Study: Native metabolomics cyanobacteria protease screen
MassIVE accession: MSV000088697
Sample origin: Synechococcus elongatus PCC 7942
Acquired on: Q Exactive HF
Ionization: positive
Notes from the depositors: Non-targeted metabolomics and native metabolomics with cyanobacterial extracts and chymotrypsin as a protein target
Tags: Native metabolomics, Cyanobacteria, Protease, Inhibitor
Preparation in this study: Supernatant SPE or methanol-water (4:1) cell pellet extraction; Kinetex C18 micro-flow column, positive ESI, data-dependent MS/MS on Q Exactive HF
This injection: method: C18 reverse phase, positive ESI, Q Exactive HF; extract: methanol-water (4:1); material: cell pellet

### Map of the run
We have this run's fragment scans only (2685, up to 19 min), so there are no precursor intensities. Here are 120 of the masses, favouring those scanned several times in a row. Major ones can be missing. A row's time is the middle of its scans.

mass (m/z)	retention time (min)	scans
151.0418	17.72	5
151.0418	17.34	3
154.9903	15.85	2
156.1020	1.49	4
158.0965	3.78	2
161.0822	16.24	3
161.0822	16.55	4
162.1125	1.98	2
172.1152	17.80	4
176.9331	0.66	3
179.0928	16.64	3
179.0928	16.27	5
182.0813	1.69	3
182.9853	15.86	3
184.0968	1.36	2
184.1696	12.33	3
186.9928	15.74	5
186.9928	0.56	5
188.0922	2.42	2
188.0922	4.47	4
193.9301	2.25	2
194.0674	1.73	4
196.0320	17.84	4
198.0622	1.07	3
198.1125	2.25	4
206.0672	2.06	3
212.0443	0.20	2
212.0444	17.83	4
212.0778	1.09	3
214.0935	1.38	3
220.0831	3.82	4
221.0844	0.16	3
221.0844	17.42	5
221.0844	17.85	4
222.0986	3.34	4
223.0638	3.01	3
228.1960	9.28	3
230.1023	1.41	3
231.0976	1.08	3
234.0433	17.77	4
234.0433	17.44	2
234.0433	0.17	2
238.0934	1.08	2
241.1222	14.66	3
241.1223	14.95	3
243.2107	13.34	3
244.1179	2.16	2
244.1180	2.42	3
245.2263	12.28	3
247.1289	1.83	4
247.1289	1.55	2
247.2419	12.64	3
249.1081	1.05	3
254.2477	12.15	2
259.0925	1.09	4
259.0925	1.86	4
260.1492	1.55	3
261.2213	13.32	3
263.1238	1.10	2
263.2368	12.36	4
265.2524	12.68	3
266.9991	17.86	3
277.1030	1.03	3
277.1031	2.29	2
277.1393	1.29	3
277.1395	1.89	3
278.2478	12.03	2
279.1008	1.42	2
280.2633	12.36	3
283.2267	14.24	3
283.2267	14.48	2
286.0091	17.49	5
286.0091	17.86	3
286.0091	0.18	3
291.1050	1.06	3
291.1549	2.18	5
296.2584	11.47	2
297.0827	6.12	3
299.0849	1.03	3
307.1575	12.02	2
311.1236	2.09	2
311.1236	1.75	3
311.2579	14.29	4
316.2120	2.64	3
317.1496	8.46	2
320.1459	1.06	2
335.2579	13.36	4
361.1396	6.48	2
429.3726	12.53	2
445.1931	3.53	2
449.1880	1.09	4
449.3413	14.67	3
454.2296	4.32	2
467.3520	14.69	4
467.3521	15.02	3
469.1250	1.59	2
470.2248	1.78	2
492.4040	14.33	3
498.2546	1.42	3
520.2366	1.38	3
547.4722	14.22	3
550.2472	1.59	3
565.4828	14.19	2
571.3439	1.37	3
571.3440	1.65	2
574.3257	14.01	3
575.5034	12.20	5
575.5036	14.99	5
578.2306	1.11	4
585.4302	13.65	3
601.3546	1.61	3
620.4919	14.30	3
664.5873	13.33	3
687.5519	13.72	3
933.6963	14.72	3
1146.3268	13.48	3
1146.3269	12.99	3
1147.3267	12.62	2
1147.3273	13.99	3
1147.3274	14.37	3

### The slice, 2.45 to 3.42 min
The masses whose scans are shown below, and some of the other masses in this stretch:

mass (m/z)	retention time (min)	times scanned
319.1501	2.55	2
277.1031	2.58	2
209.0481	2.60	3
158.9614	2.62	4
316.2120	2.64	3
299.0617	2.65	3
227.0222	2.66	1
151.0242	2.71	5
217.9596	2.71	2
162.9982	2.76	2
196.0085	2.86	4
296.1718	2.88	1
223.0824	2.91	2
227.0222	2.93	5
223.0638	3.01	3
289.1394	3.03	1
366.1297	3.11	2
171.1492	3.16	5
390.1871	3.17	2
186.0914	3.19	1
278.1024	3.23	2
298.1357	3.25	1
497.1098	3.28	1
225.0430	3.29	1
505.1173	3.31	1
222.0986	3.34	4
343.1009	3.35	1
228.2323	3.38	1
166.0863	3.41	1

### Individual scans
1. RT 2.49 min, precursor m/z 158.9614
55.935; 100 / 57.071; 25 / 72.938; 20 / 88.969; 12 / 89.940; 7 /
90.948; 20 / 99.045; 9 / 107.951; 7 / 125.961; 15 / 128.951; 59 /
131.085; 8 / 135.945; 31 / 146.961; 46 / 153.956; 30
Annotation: Likely salt cluster ion.

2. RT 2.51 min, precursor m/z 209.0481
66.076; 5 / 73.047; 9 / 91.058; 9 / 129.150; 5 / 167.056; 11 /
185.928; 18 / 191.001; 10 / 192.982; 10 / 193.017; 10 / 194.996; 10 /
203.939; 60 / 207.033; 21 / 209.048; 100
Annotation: Likely inorganic or metal-containing ion. This scan alone may not settle the call.

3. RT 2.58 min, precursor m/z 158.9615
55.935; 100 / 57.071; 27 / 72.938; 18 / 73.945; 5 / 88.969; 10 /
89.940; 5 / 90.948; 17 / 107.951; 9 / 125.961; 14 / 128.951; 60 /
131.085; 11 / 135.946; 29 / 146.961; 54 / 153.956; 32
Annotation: Likely salt cluster ion.

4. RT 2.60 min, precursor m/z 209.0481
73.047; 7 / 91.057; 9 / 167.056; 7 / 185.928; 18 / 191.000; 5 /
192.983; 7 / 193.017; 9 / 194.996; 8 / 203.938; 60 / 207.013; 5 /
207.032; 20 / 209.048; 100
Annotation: Likely inorganic or metal-containing ion.

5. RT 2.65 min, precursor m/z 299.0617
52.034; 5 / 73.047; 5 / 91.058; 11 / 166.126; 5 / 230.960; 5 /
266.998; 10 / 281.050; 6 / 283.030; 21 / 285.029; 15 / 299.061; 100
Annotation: Likely metal adduct ion.

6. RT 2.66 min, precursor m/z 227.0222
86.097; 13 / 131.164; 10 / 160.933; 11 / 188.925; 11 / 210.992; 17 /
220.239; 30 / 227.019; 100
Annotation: Likely inorganic or metal-containing ion. This scan alone may not settle the call.

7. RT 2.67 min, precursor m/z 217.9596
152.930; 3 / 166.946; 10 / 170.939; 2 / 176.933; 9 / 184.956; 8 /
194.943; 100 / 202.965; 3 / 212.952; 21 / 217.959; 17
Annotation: Likely inorganic or metal-containing ion.

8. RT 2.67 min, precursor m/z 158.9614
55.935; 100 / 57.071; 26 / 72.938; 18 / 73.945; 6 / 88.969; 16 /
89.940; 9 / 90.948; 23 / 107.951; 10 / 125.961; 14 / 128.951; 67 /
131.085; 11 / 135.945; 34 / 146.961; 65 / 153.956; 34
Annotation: Likely salt cluster ion.

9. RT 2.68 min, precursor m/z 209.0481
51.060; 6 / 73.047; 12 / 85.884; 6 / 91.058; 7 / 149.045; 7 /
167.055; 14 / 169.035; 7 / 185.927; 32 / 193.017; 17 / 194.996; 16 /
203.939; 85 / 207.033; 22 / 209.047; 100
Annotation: Likely inorganic or metal-containing ion.

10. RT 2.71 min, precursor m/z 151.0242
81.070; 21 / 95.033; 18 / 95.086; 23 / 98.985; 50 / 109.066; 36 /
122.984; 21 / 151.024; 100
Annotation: Ion formula probably C4H7O6+. Possibly formed in the source.

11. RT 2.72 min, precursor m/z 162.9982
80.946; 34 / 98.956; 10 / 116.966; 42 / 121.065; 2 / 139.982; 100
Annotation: Likely inorganic or metal-containing ion.

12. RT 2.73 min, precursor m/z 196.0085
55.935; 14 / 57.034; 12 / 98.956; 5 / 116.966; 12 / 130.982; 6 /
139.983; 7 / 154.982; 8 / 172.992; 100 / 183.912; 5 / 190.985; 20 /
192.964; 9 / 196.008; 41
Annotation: Likely inorganic or metal-containing ion.

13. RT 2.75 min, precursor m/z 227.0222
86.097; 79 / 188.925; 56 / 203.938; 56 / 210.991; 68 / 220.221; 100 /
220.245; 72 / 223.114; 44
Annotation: Likely inorganic or metal-containing ion. This scan alone may not settle the call.

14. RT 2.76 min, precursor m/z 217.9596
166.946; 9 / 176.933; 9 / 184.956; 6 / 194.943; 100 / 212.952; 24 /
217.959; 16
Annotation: Likely inorganic or metal-containing ion.

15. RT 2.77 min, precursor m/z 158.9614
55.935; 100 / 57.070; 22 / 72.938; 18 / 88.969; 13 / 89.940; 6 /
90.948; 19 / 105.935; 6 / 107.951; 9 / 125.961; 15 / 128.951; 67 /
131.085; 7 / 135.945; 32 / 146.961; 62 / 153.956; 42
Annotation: Likely salt cluster ion.

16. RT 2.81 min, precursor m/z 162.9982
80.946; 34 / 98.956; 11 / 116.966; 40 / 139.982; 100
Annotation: Likely inorganic or metal-containing ion.

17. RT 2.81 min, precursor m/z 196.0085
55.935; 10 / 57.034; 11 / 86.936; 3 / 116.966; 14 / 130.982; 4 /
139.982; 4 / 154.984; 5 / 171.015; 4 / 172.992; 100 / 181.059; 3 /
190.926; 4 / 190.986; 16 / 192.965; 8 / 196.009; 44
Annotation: Likely inorganic or metal-containing ion.

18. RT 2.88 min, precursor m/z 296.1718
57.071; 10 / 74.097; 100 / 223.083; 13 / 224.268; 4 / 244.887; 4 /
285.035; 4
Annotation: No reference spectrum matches. No formula scored well. By mass alone: 74.097 C4H12N+.

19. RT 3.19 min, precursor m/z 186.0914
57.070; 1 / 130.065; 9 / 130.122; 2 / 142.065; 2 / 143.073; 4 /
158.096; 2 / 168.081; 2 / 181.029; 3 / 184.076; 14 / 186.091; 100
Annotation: Level 4: C12H12NO+.
Peak assignments: 186.091 = C12H12NO+ precursor; 168.081 = C12H10N+; 143.073 = C10H9N+•; 142.065 = C10H8N+; 130.065 = C9H8N+

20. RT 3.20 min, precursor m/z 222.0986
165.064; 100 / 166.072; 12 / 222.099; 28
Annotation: Tentatively Isosepiapterin, CCC(=O)C1=Nc2c([nH]c(N)nc2=O)NC1 (C9H11N5O2, [M+H]+).
Possible structures (probability): Isosepiapterin, CCC(=O)C1=Nc2c([nH]c(N)nc2=O)NC1 as [M+H]+, p=0.54; Dihydrobiopterin, CC(O)C(O)C1=Nc2c([nH]c(N)nc2=O)NC1 as [M+H-H2O]+, p=0.03; none of these, p=0.43
Peak assignments: 222.099 = C9H12N5O2+ precursor; 166.072 = C6H8N5O+; 165.064 = C6H7N5O+•

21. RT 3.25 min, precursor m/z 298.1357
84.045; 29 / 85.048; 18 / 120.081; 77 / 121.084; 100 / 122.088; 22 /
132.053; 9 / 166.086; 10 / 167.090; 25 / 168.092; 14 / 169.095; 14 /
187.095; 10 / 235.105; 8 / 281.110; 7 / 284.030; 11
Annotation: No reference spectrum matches. No formula scored well. By mass alone: 120.081 C8H10N+, 84.045 C4H6NO+. Commonly read as 120.081 (phenylalanine immonium), 84.045 (glutamate or glutamine fragment), though other structures fit.

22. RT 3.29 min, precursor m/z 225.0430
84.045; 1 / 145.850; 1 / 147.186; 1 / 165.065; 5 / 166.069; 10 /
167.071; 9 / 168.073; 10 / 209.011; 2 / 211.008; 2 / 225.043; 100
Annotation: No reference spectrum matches. No formula scored well. By mass alone: 84.045 C4H6NO+.

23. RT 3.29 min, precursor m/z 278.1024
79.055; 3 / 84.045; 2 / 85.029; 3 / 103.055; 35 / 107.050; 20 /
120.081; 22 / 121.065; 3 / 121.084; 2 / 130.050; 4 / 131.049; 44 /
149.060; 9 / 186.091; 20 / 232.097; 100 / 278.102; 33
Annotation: Likely formula C14H15NO5 ([M+H]+, ion C14H16NO5+). Class: Carboxylic acids and derivatives.
Possible structures (probability): O=C(O)C1CCC(=O)N1C(Cc1ccccc1)C(=O)O as [M+H]+ (in silico), p=0.17; 2-[[(1R)-1-carboxy-2-phenylethyl]amino]pentanedioic acid, O=C(O)CCC(NC(Cc1ccccc1)C(=O)O)C(=O)O as [M+H-H2O]+, p=0.07; O=C(O)C1CC(=O)N(C(Cc2ccccc2)C(=O)O)C1 as [M+H]+, p=0.05; CC(=CC(=O)O)C(=O)NC(Cc1ccccc1)C(=O)O as [M+H]+, p=0.04; none of these, p=0.67
Peak assignments: 278.102 = C14H16NO5+ precursor; 232.097 = C13H14NO3+; 186.091 = C12H12NO+; 149.060 = C9H9O2+; 131.049 = C9H7O+; 120.081 = C8H10N+; 107.050 = C7H7O+; 103.055 = C8H7+

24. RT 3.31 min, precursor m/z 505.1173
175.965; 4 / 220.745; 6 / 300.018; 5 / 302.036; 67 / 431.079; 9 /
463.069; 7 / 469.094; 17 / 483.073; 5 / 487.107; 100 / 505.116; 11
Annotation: Level 4: C18H18FN10O5S+.
Peak assignments: 505.116 = C18H18FN10O5S+ precursor; 487.107 = C18H16FN10O4S+; 469.094 = C18H14FN10O3S+; 463.069 = C15H12FN10O5S+

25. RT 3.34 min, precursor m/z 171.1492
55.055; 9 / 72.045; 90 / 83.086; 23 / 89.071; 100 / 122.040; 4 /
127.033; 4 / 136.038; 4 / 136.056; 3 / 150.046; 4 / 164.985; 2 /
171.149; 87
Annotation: Likely formula C9H18N2O ([M+H]+, ion C9H19N2O+).
Possible structures for C9H18N2O [M+H]+ (probability): 3-Cyclohexyl-1,1-dimethylurea, CN(C)C(=O)NC1CCCCC1, p=0.28; none of these, p=0.72
Peak assignments: 171.149 = C9H19N2O+ precursor; 89.071 = C3H9N2O+; 83.086 = C6H11+; 72.045 = C3H6NO+; 55.055 = C4H7+

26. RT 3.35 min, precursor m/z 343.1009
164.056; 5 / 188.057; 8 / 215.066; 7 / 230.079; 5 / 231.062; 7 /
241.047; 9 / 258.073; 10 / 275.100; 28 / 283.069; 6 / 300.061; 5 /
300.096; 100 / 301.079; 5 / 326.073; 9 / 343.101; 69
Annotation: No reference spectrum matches. Formula candidates: C9H20N4O8P+ 0.24; C14H16N4NaO5+ 0.22. Precursor loses HNCO to 300.096.

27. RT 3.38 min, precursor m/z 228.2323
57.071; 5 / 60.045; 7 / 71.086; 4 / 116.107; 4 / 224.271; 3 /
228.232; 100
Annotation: Likely formula C14H29NO ([M+H]+, ion C14H30NO+).
Possible structures for C14H29NO [M+H]+ (probability): Tetradecanamide, CCCCCCCCCCCCCC(N)=O, p=0.32; none of these, p=0.68
Peak assignments: 228.232 = C14H30NO+ precursor; 116.107 = C6H14NO+; 71.086 = C5H11+; 60.045 = C2H6NO+; 57.071 = C4H9+

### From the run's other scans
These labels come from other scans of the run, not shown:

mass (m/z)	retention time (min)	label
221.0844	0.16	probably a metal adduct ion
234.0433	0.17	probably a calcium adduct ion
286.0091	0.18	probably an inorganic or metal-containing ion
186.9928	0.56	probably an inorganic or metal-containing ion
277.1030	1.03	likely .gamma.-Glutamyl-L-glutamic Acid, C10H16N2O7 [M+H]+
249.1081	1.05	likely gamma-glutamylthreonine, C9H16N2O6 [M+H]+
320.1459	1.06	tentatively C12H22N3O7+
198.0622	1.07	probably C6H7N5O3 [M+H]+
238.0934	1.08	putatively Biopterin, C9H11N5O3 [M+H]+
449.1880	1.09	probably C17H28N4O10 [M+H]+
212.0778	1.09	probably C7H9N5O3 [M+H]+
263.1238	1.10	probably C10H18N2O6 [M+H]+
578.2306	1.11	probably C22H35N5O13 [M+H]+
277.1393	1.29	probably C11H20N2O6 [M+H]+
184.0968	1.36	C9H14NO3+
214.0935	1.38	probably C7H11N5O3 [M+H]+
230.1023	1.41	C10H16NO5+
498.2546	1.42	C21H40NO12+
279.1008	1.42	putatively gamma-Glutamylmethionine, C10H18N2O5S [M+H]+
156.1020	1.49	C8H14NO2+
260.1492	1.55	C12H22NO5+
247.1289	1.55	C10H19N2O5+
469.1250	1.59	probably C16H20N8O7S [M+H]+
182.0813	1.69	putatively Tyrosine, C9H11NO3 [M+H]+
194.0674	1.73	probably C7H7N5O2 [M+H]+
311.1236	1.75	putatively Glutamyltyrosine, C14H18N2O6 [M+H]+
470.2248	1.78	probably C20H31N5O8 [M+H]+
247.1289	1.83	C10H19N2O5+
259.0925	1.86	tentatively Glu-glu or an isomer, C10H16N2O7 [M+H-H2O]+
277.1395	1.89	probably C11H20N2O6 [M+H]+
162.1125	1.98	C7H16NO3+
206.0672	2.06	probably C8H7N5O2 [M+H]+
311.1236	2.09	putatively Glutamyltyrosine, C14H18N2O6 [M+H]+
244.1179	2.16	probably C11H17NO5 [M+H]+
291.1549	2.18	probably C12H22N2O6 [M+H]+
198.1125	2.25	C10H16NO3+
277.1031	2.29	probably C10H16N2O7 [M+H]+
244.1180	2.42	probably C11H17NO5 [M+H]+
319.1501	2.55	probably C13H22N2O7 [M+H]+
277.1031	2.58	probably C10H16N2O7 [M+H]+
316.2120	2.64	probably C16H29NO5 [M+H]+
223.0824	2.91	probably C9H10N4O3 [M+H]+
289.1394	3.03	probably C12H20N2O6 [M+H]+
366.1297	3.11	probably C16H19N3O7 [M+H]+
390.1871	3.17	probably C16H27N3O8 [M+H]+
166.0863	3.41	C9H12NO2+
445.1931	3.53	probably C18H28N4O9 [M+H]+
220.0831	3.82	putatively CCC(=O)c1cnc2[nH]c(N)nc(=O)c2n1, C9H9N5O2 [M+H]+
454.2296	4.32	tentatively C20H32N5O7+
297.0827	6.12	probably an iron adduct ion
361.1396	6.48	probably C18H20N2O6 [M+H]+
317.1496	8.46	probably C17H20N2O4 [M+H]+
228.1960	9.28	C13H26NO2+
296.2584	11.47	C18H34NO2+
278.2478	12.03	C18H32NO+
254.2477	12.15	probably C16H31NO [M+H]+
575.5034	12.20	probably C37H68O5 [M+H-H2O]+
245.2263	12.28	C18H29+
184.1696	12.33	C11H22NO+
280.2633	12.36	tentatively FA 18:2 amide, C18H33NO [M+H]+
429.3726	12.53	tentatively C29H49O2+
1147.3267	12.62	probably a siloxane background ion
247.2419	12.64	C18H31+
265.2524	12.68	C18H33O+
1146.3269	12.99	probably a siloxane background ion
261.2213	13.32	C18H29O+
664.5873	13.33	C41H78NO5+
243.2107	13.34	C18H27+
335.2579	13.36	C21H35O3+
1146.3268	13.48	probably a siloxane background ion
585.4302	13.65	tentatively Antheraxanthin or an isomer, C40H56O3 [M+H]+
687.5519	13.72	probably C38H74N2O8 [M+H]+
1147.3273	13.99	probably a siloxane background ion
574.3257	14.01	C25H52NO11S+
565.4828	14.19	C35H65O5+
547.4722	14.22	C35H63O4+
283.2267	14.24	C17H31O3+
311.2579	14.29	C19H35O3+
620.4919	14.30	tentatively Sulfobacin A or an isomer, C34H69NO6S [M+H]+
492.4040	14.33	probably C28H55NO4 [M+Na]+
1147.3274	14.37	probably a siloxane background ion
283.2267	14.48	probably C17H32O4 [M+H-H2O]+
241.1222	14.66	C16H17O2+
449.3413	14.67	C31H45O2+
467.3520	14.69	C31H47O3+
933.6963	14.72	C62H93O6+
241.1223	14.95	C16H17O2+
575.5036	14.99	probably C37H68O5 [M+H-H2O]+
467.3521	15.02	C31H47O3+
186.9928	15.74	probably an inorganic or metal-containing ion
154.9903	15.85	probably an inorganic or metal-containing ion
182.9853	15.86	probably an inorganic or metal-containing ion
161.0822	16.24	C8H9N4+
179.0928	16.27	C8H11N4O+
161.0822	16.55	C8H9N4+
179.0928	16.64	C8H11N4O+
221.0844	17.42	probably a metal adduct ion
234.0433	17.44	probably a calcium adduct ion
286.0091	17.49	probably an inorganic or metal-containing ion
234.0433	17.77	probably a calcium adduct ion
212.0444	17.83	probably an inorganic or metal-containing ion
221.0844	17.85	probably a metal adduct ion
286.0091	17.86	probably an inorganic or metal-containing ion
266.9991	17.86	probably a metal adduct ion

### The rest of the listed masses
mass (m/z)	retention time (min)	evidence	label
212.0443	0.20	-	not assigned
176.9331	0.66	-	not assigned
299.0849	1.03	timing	probably [M+Na]+ of the molecule that gives 277.1030 (likely .gamma.-Glutamyl-L-glutamic Acid)
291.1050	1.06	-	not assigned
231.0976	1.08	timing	probably [M+H-H2O]+ of the molecule that gives 249.1081 (likely gamma-glutamylthreonine)
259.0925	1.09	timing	probably [M+H-H2O]+ of the molecule that gives 277.1030 (likely .gamma.-Glutamyl-L-glutamic Acid)
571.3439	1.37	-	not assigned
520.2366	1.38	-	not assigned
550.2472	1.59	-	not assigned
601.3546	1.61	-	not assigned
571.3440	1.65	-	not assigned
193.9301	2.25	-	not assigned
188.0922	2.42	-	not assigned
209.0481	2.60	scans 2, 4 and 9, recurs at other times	probably an inorganic or metal-containing ion (perhaps background, or a peak's tail)
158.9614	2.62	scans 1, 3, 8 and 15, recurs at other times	probably a salt cluster ion (perhaps background, or a peak's tail)
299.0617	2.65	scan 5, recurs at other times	probably a metal adduct ion (perhaps background, or a peak's tail)
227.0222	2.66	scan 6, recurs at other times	probably an inorganic or metal-containing ion (perhaps background, or a peak's tail)
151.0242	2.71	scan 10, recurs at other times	tentatively C4H7O6+ (perhaps background, or a peak's tail)
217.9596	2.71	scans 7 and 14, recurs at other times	probably an inorganic or metal-containing ion (perhaps background, or a peak's tail)
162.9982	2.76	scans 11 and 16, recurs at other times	probably an inorganic or metal-containing ion (perhaps background, or a peak's tail)
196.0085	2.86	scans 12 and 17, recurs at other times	probably an inorganic or metal-containing ion (perhaps background, or a peak's tail)
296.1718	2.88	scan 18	not assigned
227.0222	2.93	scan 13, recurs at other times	probably an inorganic or metal-containing ion (perhaps background, or a peak's tail)
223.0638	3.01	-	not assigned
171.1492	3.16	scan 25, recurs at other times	probably C9H18N2O [M+H]+ (perhaps background, or a peak's tail)
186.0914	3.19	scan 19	C12H12NO+
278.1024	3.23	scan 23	probably C14H15NO5 [M+H]+
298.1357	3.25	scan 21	not assigned
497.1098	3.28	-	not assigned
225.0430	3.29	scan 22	not assigned
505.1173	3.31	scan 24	C18H18FN10O5S+
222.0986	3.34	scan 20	tentatively Isosepiapterin, C9H11N5O2 [M+H]+
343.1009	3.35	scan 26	not assigned
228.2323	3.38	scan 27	probably C14H29NO [M+H]+
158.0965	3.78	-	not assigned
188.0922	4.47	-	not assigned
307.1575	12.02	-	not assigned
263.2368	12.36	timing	probably [M+H-NH3]+ of the molecule that gives 280.2633 (tentatively FA 18:2 amide)
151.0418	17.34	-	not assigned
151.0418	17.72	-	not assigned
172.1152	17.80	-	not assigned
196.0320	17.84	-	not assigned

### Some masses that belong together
- At 1.03 min, 3 masses probably come from one molecule, likely .gamma.-Glutamyl-L-glutamic Acid (C10H16N2O7): 277.1030 [M+H]+, 299.0849 [M+Na]+ and 259.0925 [M+H-H2O]+.
- At 1.05 min, 2 masses probably come from one molecule, likely gamma-glutamylthreonine (C9H16N2O6): 249.1081 [M+H]+ and 231.0976 [M+H-H2O]+.
- At 12.36 min, 2 masses probably come from one molecule, tentatively FA 18:2 amide (C18H33NO): 280.2633 [M+H]+ and 263.2368 [M+H-NH3]+.